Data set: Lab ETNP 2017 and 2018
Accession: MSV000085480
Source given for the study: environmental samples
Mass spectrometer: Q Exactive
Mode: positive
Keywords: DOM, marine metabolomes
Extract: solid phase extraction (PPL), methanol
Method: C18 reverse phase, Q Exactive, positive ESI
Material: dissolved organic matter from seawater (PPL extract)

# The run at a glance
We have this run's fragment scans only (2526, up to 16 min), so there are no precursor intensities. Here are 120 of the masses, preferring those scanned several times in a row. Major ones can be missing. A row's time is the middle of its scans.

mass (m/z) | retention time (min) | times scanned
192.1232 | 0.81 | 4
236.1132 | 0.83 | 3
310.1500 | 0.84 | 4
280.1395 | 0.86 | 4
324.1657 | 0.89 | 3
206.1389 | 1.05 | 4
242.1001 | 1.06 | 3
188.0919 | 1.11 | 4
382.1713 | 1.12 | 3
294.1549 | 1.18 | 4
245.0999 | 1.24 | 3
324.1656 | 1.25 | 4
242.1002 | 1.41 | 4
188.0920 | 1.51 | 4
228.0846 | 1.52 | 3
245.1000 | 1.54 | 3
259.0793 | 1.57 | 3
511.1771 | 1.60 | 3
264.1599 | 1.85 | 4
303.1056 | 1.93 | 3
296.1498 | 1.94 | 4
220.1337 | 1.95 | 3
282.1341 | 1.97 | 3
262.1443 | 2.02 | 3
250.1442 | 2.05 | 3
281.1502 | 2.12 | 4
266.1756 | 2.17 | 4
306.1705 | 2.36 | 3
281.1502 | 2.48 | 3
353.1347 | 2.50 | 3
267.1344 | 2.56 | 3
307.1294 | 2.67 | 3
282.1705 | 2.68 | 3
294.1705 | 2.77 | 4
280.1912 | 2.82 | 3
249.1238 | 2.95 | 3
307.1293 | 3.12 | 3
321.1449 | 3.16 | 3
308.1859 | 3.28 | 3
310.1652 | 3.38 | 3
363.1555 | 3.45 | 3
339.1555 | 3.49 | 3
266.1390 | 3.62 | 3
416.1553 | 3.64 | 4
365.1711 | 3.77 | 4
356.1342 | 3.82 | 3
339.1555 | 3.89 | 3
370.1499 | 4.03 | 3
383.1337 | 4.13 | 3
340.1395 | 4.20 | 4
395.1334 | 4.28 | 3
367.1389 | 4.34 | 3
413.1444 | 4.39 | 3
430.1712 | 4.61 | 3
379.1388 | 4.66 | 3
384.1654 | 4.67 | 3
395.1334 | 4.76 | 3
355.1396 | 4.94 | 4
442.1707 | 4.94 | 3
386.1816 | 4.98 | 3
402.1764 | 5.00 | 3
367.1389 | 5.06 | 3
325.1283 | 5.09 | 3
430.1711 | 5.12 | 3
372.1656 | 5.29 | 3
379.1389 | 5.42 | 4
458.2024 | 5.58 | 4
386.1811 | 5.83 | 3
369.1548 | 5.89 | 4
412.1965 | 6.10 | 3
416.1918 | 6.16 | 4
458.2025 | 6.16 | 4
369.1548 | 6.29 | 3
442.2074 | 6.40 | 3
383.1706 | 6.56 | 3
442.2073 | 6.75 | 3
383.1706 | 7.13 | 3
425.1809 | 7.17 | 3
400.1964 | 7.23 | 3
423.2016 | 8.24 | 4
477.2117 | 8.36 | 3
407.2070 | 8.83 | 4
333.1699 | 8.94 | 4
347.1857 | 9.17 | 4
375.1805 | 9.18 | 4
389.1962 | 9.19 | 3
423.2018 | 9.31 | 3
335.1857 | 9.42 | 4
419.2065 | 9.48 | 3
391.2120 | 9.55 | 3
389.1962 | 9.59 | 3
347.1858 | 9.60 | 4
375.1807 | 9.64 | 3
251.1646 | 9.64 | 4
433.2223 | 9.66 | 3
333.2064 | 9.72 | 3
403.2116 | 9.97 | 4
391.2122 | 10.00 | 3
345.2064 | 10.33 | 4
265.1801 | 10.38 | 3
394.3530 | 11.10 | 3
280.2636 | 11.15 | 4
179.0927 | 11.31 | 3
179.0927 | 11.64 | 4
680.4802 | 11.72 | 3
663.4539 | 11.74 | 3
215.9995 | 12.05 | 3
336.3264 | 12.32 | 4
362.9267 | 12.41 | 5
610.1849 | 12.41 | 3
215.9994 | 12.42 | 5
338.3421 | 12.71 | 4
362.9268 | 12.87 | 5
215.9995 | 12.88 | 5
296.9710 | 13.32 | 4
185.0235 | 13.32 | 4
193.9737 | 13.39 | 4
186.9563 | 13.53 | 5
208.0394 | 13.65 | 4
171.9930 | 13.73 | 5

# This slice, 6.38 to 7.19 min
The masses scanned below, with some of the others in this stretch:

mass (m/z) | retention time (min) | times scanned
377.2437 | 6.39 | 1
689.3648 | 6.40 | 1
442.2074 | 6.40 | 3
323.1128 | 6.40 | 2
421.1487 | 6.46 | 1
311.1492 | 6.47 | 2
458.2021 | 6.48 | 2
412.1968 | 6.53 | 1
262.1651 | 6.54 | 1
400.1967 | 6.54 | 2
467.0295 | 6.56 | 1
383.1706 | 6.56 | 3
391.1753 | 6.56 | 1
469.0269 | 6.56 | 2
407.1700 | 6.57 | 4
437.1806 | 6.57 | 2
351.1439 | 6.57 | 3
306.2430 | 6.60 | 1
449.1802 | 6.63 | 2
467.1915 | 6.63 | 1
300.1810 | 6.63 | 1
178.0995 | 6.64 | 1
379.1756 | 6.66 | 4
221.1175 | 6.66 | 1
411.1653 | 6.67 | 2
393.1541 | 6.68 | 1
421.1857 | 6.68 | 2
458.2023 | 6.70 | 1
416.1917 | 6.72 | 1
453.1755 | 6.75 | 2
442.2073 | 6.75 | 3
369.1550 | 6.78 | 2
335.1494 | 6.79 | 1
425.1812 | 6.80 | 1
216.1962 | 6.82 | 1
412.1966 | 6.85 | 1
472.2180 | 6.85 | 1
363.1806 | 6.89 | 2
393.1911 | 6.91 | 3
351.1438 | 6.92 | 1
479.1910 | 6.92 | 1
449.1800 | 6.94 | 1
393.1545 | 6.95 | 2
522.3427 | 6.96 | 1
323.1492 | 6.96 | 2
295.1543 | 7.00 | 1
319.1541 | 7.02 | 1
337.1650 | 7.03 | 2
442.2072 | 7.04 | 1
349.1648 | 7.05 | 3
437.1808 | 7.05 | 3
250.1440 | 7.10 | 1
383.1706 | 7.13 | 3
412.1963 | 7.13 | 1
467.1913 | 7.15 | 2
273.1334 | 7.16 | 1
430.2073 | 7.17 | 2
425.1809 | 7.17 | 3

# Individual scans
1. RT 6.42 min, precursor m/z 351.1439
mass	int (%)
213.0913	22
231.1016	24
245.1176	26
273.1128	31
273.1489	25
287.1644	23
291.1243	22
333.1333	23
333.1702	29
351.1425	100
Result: Ion C18H23O7+, likely [M+H]+ of C18H22O7; structure open.
Fragment ions:
  213.0913 = C14H13O2+
  231.1016 = C14H15O3+
  245.1176 = C15H17O3+
  273.1128 = C16H17O4+ (loss of C2H6O3)
  273.1489 = C17H21O3+ (loss of CH2O4)
  333.1333 = C18H21O6+ (loss of H2O)
  351.1425 = precursor

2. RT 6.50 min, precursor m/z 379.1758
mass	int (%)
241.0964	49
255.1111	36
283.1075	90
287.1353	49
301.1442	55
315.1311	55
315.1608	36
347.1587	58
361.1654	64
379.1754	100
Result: Ion C20H27O7+, likely [M+H]+ of C20H26O7; structure open. A better scan would help confirm this.
Fragment ions:
  301.1442 = C18H21O4+ (loss of C2H6O3)
  315.1608 = C19H23O4+ (loss of CH2O2 + H2O)
  361.1654 = C20H25O6+ (loss of H2O)
  379.1754 = precursor

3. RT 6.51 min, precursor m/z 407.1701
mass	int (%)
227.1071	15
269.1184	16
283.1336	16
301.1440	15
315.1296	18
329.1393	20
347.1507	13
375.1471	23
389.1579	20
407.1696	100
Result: Ion C21H27O8+, likely [M+H]+ of C21H26O8; structure open.
Candidates for C21H26O8 [M+H]+, with the chance of each:
  Ailantinol A, COC(=O)C(C)C1CC(=O)OC2CC3C(C)=CC(=O)C(O)C3(C)C3C(=O)OCC213: 29%
  COC(=O)CC1C(C)C(=O)OC2CC3C(C)=CC(=O)C(O)C3(C)C3C(=O)OCC213: 4%
  C=C(C)C(CC(=O)OC)C1=CC2C(=O)OC3CC(C)(O)C(C32)C12OC(=O)CC2O: 4%
  something else: 63%
Fragment ions:
  227.1071 = C15H15O2+
  269.1184 = C17H17O3+
  283.1336 = C18H19O3+
  301.1440 = C18H21O4+
  329.1393 = C19H21O5+ (loss of C2H6O3)
  347.1507 = C19H23O6+ (loss of C2H4O2)
  407.1696 = precursor

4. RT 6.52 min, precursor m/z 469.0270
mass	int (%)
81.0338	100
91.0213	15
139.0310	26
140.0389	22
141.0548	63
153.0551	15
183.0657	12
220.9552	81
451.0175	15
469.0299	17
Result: Neutral losses: H2O to 451.0175. Low-mass fragments fit 153.0551 C8H9O3+, 141.0548 C7H9O3+, 81.0338 C5H5O+. No confident formula. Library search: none.

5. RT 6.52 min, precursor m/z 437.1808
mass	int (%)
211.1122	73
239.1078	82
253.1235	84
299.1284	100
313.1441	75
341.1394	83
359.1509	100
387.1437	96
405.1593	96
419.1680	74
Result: Ion C22H29O9+, likely [M+H]+ of C22H28O9; structure open.
Fragment ions:
  211.1122 = C15H15O+
  239.1078 = C16H15O2+
  253.1235 = C17H17O2+
  299.1284 = C18H19O4+
  313.1441 = C19H21O4+
  341.1394 = C20H21O5+
  387.1437 = C21H23O7+

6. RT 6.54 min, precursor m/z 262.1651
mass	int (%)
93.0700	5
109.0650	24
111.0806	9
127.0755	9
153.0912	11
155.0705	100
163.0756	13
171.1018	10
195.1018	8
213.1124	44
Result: Ion C12H24NO5+, likely [M+NH4]+ of C12H20O5; structure open. Much of the strong signal is not assigned to this ion.

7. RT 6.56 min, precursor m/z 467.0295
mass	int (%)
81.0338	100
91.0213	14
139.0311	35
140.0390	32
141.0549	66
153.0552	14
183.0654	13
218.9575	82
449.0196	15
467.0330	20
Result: Neutral losses: H2O to 449.0196. Low-mass fragments fit 153.0552 C8H9O3+, 141.0549 C7H9O3+, 81.0338 C5H5O+. No confident formula. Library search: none.

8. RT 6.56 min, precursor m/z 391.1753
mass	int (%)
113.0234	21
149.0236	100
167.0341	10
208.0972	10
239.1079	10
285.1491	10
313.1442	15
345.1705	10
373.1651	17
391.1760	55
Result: Ion C21H27O7+, likely [M+H]+ of C21H26O7; structure open.
Fragment ions:
  113.0234 = C5H5O3+
  149.0236 = C8H5O3+
  167.0341 = C8H7O4+
  239.1079 = C16H15O2+
  285.1491 = C18H21O3+
  313.1442 = C19H21O4+ (loss of C2H6O3)
  345.1705 = C20H25O5+ (loss of CH2O2)
  373.1651 = C21H25O6+ (loss of H2O)
  391.1760 = precursor

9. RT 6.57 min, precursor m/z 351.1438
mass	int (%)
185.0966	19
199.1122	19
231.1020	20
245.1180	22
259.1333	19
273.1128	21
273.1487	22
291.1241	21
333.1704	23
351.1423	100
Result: Ion C18H23O7+, likely [M+H]+ of C18H22O7; structure open.
Fragment ions:
  185.0966 = C13H13O+
  199.1122 = C14H15O+
  231.1020 = C14H15O3+
  245.1180 = C15H17O3+
  259.1333 = C16H19O3+ (loss of C2H4O4)
  273.1128 = C16H17O4+ (loss of C2H6O3)
  273.1487 = C17H21O3+ (loss of CH2O4)
  291.1241 = C16H19O5+ (loss of C2H4O2)
  351.1423 = precursor

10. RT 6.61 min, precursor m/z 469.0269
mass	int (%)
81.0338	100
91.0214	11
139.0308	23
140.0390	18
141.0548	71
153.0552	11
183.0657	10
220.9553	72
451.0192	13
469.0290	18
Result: Low-mass fragments fit 153.0552 C8H9O3+, 141.0548 C7H9O3+, 81.0338 C5H5O+. No confident formula. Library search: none.

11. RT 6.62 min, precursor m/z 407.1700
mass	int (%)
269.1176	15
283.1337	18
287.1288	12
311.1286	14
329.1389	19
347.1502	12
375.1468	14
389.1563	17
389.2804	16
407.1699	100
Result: Ion C21H27O8+, likely [M+H]+ of C21H26O8; structure open.
Fragment ions:
  269.1176 = C17H17O3+
  283.1337 = C18H19O3+
  287.1288 = C17H19O4+
  311.1286 = C19H19O4+
  329.1389 = C19H21O5+ (loss of C2H6O3)
  347.1502 = C19H23O6+ (loss of C2H4O2)
  407.1699 = precursor

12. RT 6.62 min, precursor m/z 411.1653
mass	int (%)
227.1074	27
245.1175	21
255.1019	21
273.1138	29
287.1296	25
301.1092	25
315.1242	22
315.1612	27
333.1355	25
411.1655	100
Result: Ion C20H27O9+, likely [M+H]+ of C20H26O9; structure open.
Fragment ions:
  227.1074 = C15H15O2+
  245.1175 = C15H17O3+
  315.1242 = C18H19O5+
  411.1655 = precursor

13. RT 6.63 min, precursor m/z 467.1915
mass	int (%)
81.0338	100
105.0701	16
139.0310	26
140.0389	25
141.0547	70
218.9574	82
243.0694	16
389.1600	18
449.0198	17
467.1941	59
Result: Ion C23H31O10+, likely [M+H]+ of C23H30O10; structure open.
Fragment ions:
  81.0338 = C5H5O+
  105.0701 = C8H9+
  141.0547 = C7H9O3+
  389.1600 = C21H25O7+ (loss of C2H6O3)
  467.1941 = precursor

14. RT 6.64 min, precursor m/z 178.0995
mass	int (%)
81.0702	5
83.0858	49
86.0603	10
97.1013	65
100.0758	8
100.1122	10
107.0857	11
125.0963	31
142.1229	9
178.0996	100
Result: [M+H]+ of C8H16ClNO; best candidate, uncertain: 8-chlorooctanamide, NC(=O)CCCCCCCCl. Likely class: Fatty Acyls.
Candidates for C8H16ClNO [M+H]+, with the chance of each:
  8-chlorooctanamide, NC(=O)CCCCCCCCl: 64%
  something else: 36%
Fragment ions:
  81.0702 = C6H9+
  83.0858 = C6H11+ (loss of C2H6ClNO)
  86.0603 = C4H8NO+ (loss of C4H9Cl)
  97.1013 = C7H13+ (loss of CH4ClNO)
  100.0758 = C5H10NO+ (loss of C3H7Cl)
  100.1122 = C6H14N+ (loss of C2H3ClO)
  142.1229 = C8H16NO+ (loss of HCl)
  178.0996 = precursor

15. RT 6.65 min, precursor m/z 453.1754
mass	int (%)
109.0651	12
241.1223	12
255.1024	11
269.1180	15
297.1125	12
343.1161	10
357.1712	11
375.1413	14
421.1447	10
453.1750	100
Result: Ion C22H29O10+, likely [M+H]+ of C22H28O10; structure open.
Fragment ions:
  109.0651 = C7H9O+
  241.1223 = C16H17O2+
  255.1024 = C16H15O3+
  269.1180 = C17H17O3+
  357.1712 = C21H25O5+ (loss of CH4O5)
  453.1750 = precursor

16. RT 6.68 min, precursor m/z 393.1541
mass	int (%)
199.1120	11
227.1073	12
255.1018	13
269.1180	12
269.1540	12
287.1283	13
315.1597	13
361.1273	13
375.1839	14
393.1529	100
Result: Ion formula probably C20H25O8+.
Fragment ions:
  199.1120 = C14H15O+
  227.1073 = C15H15O2+
  255.1018 = C16H15O3+
  269.1180 = C17H17O3+
  269.1540 = C18H21O2+
  287.1283 = C17H19O4+
  315.1597 = C19H23O4+ (loss of CH2O4)
  393.1529 = precursor

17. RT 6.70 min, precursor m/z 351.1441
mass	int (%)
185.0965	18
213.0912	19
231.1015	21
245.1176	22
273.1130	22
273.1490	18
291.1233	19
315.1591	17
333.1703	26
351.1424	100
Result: Ion C18H23O7+, likely [M+H]+ of C18H22O7; structure open.
Fragment ions:
  185.0965 = C13H13O+
  213.0912 = C14H13O2+
  231.1015 = C14H15O3+
  245.1176 = C15H17O3+
  273.1130 = C16H17O4+ (loss of C2H6O3)
  273.1490 = C17H21O3+ (loss of CH2O4)
  291.1233 = C16H19O5+ (loss of C2H4O2)
  351.1424 = precursor

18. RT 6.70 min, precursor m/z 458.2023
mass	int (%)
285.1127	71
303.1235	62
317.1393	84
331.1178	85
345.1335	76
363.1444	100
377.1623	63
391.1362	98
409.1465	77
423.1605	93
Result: Ion C21H32NO10+, likely [M+NH4]+ of C21H28O10; structure open. A better scan would help confirm this.
Fragment ions:
  317.1393 = C18H21O5+
  331.1178 = C18H19O6+
  345.1335 = C19H21O6+
  363.1444 = C19H23O7+

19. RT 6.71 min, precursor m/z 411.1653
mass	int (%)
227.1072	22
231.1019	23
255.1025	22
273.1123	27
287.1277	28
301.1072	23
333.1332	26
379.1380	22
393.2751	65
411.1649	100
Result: Ion C20H27O9+, likely [M+H]+ of C20H26O9; structure open. A better scan would help confirm this.
Fragment ions:
  227.1072 = C15H15O2+
  231.1019 = C14H15O3+
  273.1123 = C16H17O4+
  287.1277 = C17H19O4+
  301.1072 = C17H17O5+
  333.1332 = C18H21O6+ (loss of C2H6O3)
  379.1380 = C19H23O8+ (loss of CH4O)
  411.1649 = precursor

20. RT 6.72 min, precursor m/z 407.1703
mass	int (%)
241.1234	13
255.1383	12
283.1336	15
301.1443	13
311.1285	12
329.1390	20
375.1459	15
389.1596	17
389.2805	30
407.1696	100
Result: Ion C21H27O8+, likely [M+H]+ of C21H26O8; structure open.
Candidates for C21H26O8 [M+H]+, with the chance of each:
  Ailantinol A, COC(=O)C(C)C1CC(=O)OC2CC3C(C)=CC(=O)C(O)C3(C)C3C(=O)OCC213: 10%
  something else: 90%
Fragment ions:
  241.1234 = C16H17O2+
  255.1383 = C17H19O2+
  283.1336 = C18H19O3+
  301.1443 = C18H21O4+
  311.1285 = C19H19O4+
  329.1390 = C19H21O5+ (loss of C2H6O3)
  389.1596 = C21H25O7+ (loss of H2O)
  407.1696 = precursor

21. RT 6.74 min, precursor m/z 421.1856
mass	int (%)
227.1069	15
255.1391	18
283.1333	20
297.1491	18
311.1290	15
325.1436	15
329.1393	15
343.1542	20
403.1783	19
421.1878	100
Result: Ion C22H29O8+, likely [M+H]+ of C22H28O8; structure open.
Fragment ions:
  227.1069 = C15H15O2+
  255.1391 = C17H19O2+
  283.1333 = C18H19O3+
  297.1491 = C19H21O3+
  311.1290 = C19H19O4+
  325.1436 = C20H21O4+
  329.1393 = C19H21O5+ (loss of C3H8O3)
  343.1542 = C20H23O5+ (loss of C2H6O3)
  421.1878 = precursor

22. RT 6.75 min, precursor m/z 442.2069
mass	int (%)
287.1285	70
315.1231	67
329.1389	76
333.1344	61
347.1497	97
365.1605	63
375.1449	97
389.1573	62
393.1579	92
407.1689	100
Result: Ion C21H32NO9+, likely [M+NH4]+ of C21H28O9; structure open.
Fragment ions:
  315.1231 = C18H19O5+
  329.1389 = C19H21O5+
  333.1344 = C18H21O6+
  347.1497 = C19H23O6+
  365.1605 = C19H25O7+ (loss of C2H7NO2)
  375.1449 = C20H23O7+

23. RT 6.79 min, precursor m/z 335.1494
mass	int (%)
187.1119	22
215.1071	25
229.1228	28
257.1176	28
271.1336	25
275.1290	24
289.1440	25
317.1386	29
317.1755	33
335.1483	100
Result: Ion C18H23O6+, likely [M+H]+ of C18H22O6; structure open.
Fragment ions:
  187.1119 = C13H15O+
  215.1071 = C14H15O2+
  229.1228 = C15H17O2+
  257.1176 = C16H17O3+ (loss of C2H6O3)
  271.1336 = C17H19O3+ (loss of CH2O2 + H2O)
  275.1290 = C16H19O4+ (loss of C2H4O2)
  289.1440 = C17H21O4+ (loss of CH2O2)
  317.1386 = C18H21O5+ (loss of H2O)
  335.1483 = precursor

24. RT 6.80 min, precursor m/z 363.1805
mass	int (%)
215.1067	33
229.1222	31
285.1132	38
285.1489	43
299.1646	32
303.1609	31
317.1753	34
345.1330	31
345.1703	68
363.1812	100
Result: Ion formula C20H27O6+; adduct and structure open. A better scan would help confirm this.
Fragment ions:
  215.1067 = C14H15O2+
  229.1222 = C15H17O2+
  285.1132 = C17H17O4+
  285.1489 = C18H21O3+ (loss of C2H6O3)
  299.1646 = C19H23O3+ (loss of CH2O2 + H2O)
  317.1753 = C19H25O4+ (loss of CH2O2)
  345.1703 = C20H25O5+ (loss of H2O)
  363.1812 = precursor

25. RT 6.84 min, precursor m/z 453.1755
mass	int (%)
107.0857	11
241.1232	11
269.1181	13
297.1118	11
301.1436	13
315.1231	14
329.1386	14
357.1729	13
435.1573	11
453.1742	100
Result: Ion formula probably C22H29O10+.
Fragment ions:
  107.0857 = C8H11+
  241.1232 = C16H17O2+
  269.1181 = C17H17O3+
  301.1436 = C18H21O4+
  315.1231 = C18H19O5+
  329.1386 = C19H21O5+
  453.1742 = precursor

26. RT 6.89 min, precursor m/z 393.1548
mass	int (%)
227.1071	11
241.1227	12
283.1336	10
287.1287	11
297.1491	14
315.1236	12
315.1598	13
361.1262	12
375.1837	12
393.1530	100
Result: Ion C20H25O8+, likely [M+H]+ of C20H24O8; structure open.
Fragment ions:
  227.1071 = C15H15O2+
  241.1227 = C16H17O2+
  283.1336 = C18H19O3+
  287.1287 = C17H19O4+
  297.1491 = C19H21O3+ (loss of CH4O5)
  315.1236 = C18H19O5+ (loss of C2H6O3)
  315.1598 = C19H23O4+ (loss of CH2O4)
  393.1530 = precursor

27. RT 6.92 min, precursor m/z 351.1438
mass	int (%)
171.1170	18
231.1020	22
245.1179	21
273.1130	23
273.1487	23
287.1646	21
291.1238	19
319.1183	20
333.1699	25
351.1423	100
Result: Ion C18H23O7+, likely [M+H]+ of C18H22O7; structure open.
Fragment ions:
  171.1170 = C13H15+
  231.1020 = C14H15O3+
  245.1179 = C15H17O3+
  273.1130 = C16H17O4+ (loss of C2H6O3)
  273.1487 = C17H21O3+ (loss of CH2O4)
  291.1238 = C16H19O5+ (loss of C2H4O2)
  319.1183 = C17H19O6+ (loss of CH4O)
  351.1423 = precursor

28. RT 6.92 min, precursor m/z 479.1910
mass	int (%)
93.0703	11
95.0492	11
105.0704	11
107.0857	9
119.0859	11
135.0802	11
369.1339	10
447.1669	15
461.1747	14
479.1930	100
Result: Ion formula probably C24H31O10+.
Fragment ions:
  93.0703 = C7H9+
  95.0492 = C6H7O+
  105.0704 = C8H9+
  107.0857 = C8H11+
  119.0859 = C9H11+
  135.0802 = C9H11O+
  369.1339 = C21H21O6+
  447.1669 = C23H27O9+ (loss of CH4O)
  479.1930 = precursor

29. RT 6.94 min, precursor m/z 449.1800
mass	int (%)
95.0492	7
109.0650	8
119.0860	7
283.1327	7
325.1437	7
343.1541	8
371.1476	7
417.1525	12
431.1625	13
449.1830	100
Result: Ion formula probably C23H29O9+. A better scan would help confirm this.
Fragment ions:
  95.0492 = C6H7O+
  109.0650 = C7H9O+
  119.0860 = C9H11+
  283.1327 = C18H19O3+
  325.1437 = C20H21O4+
  343.1541 = C20H23O5+
  449.1830 = precursor

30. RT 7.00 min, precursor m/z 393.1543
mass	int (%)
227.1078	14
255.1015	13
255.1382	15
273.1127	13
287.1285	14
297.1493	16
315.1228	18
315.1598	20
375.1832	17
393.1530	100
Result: Ion C20H25O8+, likely [M+H]+ of C20H24O8; structure open.
Fragment ions:
  227.1078 = C15H15O2+
  255.1015 = C16H15O3+
  255.1382 = C17H19O2+
  273.1127 = C16H17O4+
  287.1285 = C17H19O4+
  297.1493 = C19H21O3+ (loss of CH4O5)
  315.1228 = C18H19O5+ (loss of C2H6O3)
  315.1598 = C19H23O4+ (loss of CH2O4)
  393.1530 = precursor

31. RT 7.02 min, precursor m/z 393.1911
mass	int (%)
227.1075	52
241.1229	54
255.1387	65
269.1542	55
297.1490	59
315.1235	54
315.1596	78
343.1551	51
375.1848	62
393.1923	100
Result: Ion C21H29O7+, likely [M+H]+ of C21H28O7; structure open.
Fragment ions:
  227.1075 = C15H15O2+
  241.1229 = C16H17O2+
  255.1387 = C17H19O2+
  269.1542 = C18H21O2+
  297.1490 = C19H21O3+
  315.1235 = C18H19O5+
  315.1596 = C19H23O4+ (loss of C2H6O3)
  343.1551 = C20H23O5+
  393.1923 = precursor

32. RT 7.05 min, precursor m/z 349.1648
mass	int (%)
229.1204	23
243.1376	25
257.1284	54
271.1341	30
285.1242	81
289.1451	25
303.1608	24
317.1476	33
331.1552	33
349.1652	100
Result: Ion C19H25O6+, likely [M+H]+ of C19H24O6; structure open.
Fragment ions:
  243.1376 = C16H19O2+
  271.1341 = C17H19O3+ (loss of C2H6O3)
  331.1552 = C19H23O5+ (loss of H2O)
  349.1652 = precursor

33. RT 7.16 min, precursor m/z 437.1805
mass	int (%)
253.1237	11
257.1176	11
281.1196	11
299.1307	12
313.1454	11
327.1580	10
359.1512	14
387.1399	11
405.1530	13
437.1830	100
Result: Ion C22H29O9+, likely [M+H]+ of C22H28O9; structure open.

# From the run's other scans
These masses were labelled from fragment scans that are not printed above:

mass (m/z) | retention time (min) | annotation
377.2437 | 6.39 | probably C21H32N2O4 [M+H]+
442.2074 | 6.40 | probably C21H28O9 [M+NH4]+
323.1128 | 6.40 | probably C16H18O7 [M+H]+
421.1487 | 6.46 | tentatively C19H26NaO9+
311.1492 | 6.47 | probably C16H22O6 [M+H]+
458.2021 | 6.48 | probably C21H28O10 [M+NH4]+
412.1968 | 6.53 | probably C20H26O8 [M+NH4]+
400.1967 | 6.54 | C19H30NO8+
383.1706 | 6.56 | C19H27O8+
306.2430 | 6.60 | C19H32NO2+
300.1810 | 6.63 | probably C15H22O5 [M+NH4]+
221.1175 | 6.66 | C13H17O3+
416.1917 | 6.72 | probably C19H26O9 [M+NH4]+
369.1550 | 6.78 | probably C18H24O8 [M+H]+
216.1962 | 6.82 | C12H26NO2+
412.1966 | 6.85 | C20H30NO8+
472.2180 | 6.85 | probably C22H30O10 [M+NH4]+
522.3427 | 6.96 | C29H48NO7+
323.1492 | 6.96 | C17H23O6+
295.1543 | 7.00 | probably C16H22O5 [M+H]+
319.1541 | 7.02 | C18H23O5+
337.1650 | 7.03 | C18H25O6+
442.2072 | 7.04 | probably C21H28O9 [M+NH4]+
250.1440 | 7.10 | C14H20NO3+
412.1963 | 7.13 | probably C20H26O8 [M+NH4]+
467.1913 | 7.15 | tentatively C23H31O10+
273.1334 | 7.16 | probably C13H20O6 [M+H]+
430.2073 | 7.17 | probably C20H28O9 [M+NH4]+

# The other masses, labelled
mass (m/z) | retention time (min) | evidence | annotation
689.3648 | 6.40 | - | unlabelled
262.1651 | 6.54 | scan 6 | probably C12H20O5 [M+NH4]+ (the spectrum may be mixed)
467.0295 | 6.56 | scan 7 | unlabelled
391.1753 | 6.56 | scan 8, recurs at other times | probably C21H26O7 [M+H]+ (perhaps background, or a peak's tail)
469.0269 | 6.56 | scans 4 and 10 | unlabelled
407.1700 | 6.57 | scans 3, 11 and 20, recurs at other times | probably C21H26O8 [M+H]+ (perhaps background, or a peak's tail)
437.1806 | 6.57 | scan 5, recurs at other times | probably C22H28O9 [M+H]+ (perhaps background, or a peak's tail)
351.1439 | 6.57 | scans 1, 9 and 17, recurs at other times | probably C18H22O7 [M+H]+ (perhaps background, or a peak's tail)
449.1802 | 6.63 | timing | probably [M+H-H2O]+ of the molecule that gives 467.1915 (C23H30O10)
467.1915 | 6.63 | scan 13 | probably C23H30O10 [M+H]+
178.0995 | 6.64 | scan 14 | tentatively 8-chlorooctanamide, C8H16ClNO [M+H]+
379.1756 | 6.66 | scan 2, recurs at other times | probably C20H26O7 [M+H]+ (perhaps background, or a peak's tail)
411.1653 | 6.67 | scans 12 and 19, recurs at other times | probably C20H26O9 [M+H]+ (perhaps background, or a peak's tail)
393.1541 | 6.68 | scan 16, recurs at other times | tentatively C20H25O8+ (perhaps background, or a peak's tail)
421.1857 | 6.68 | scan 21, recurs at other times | probably C22H28O8 [M+H]+ (perhaps background, or a peak's tail)
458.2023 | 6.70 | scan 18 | probably C21H28O10 [M+NH4]+
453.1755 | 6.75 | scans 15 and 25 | probably C22H28O10 [M+H]+
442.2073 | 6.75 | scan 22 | probably C21H28O9 [M+NH4]+
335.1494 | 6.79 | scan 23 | probably C18H22O6 [M+H]+
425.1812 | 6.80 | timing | probably [M+H]+ of the molecule that gives 442.2073 (C21H28O9)
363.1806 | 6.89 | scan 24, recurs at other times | probably C20H27O6+ (perhaps background, or a peak's tail)
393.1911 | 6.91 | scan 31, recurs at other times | probably C21H28O7 [M+H]+ (perhaps background, or a peak's tail)
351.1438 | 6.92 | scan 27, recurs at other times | probably C18H22O7 [M+H]+ (perhaps background, or a peak's tail)
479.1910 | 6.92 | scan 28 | tentatively C24H31O10+
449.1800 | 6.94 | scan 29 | tentatively C23H29O9+
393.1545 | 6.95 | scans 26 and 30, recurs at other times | probably C20H24O8 [M+H]+ (perhaps background, or a peak's tail)
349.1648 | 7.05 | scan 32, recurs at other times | probably C19H24O6 [M+H]+ (perhaps background, or a peak's tail)
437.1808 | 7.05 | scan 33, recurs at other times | probably C22H28O9 [M+H]+ (perhaps background, or a peak's tail)
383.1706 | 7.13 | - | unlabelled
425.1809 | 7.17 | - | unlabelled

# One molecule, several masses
- At 6.63 min, 2 masses probably come from one molecule, C23H30O10: 467.1915 [M+H]+ and 449.1802 [M+H-H2O]+.
- At 6.75 min, 2 masses probably come from one molecule, C21H28O9: 442.2073 [M+NH4]+ and 425.1812 [M+H]+.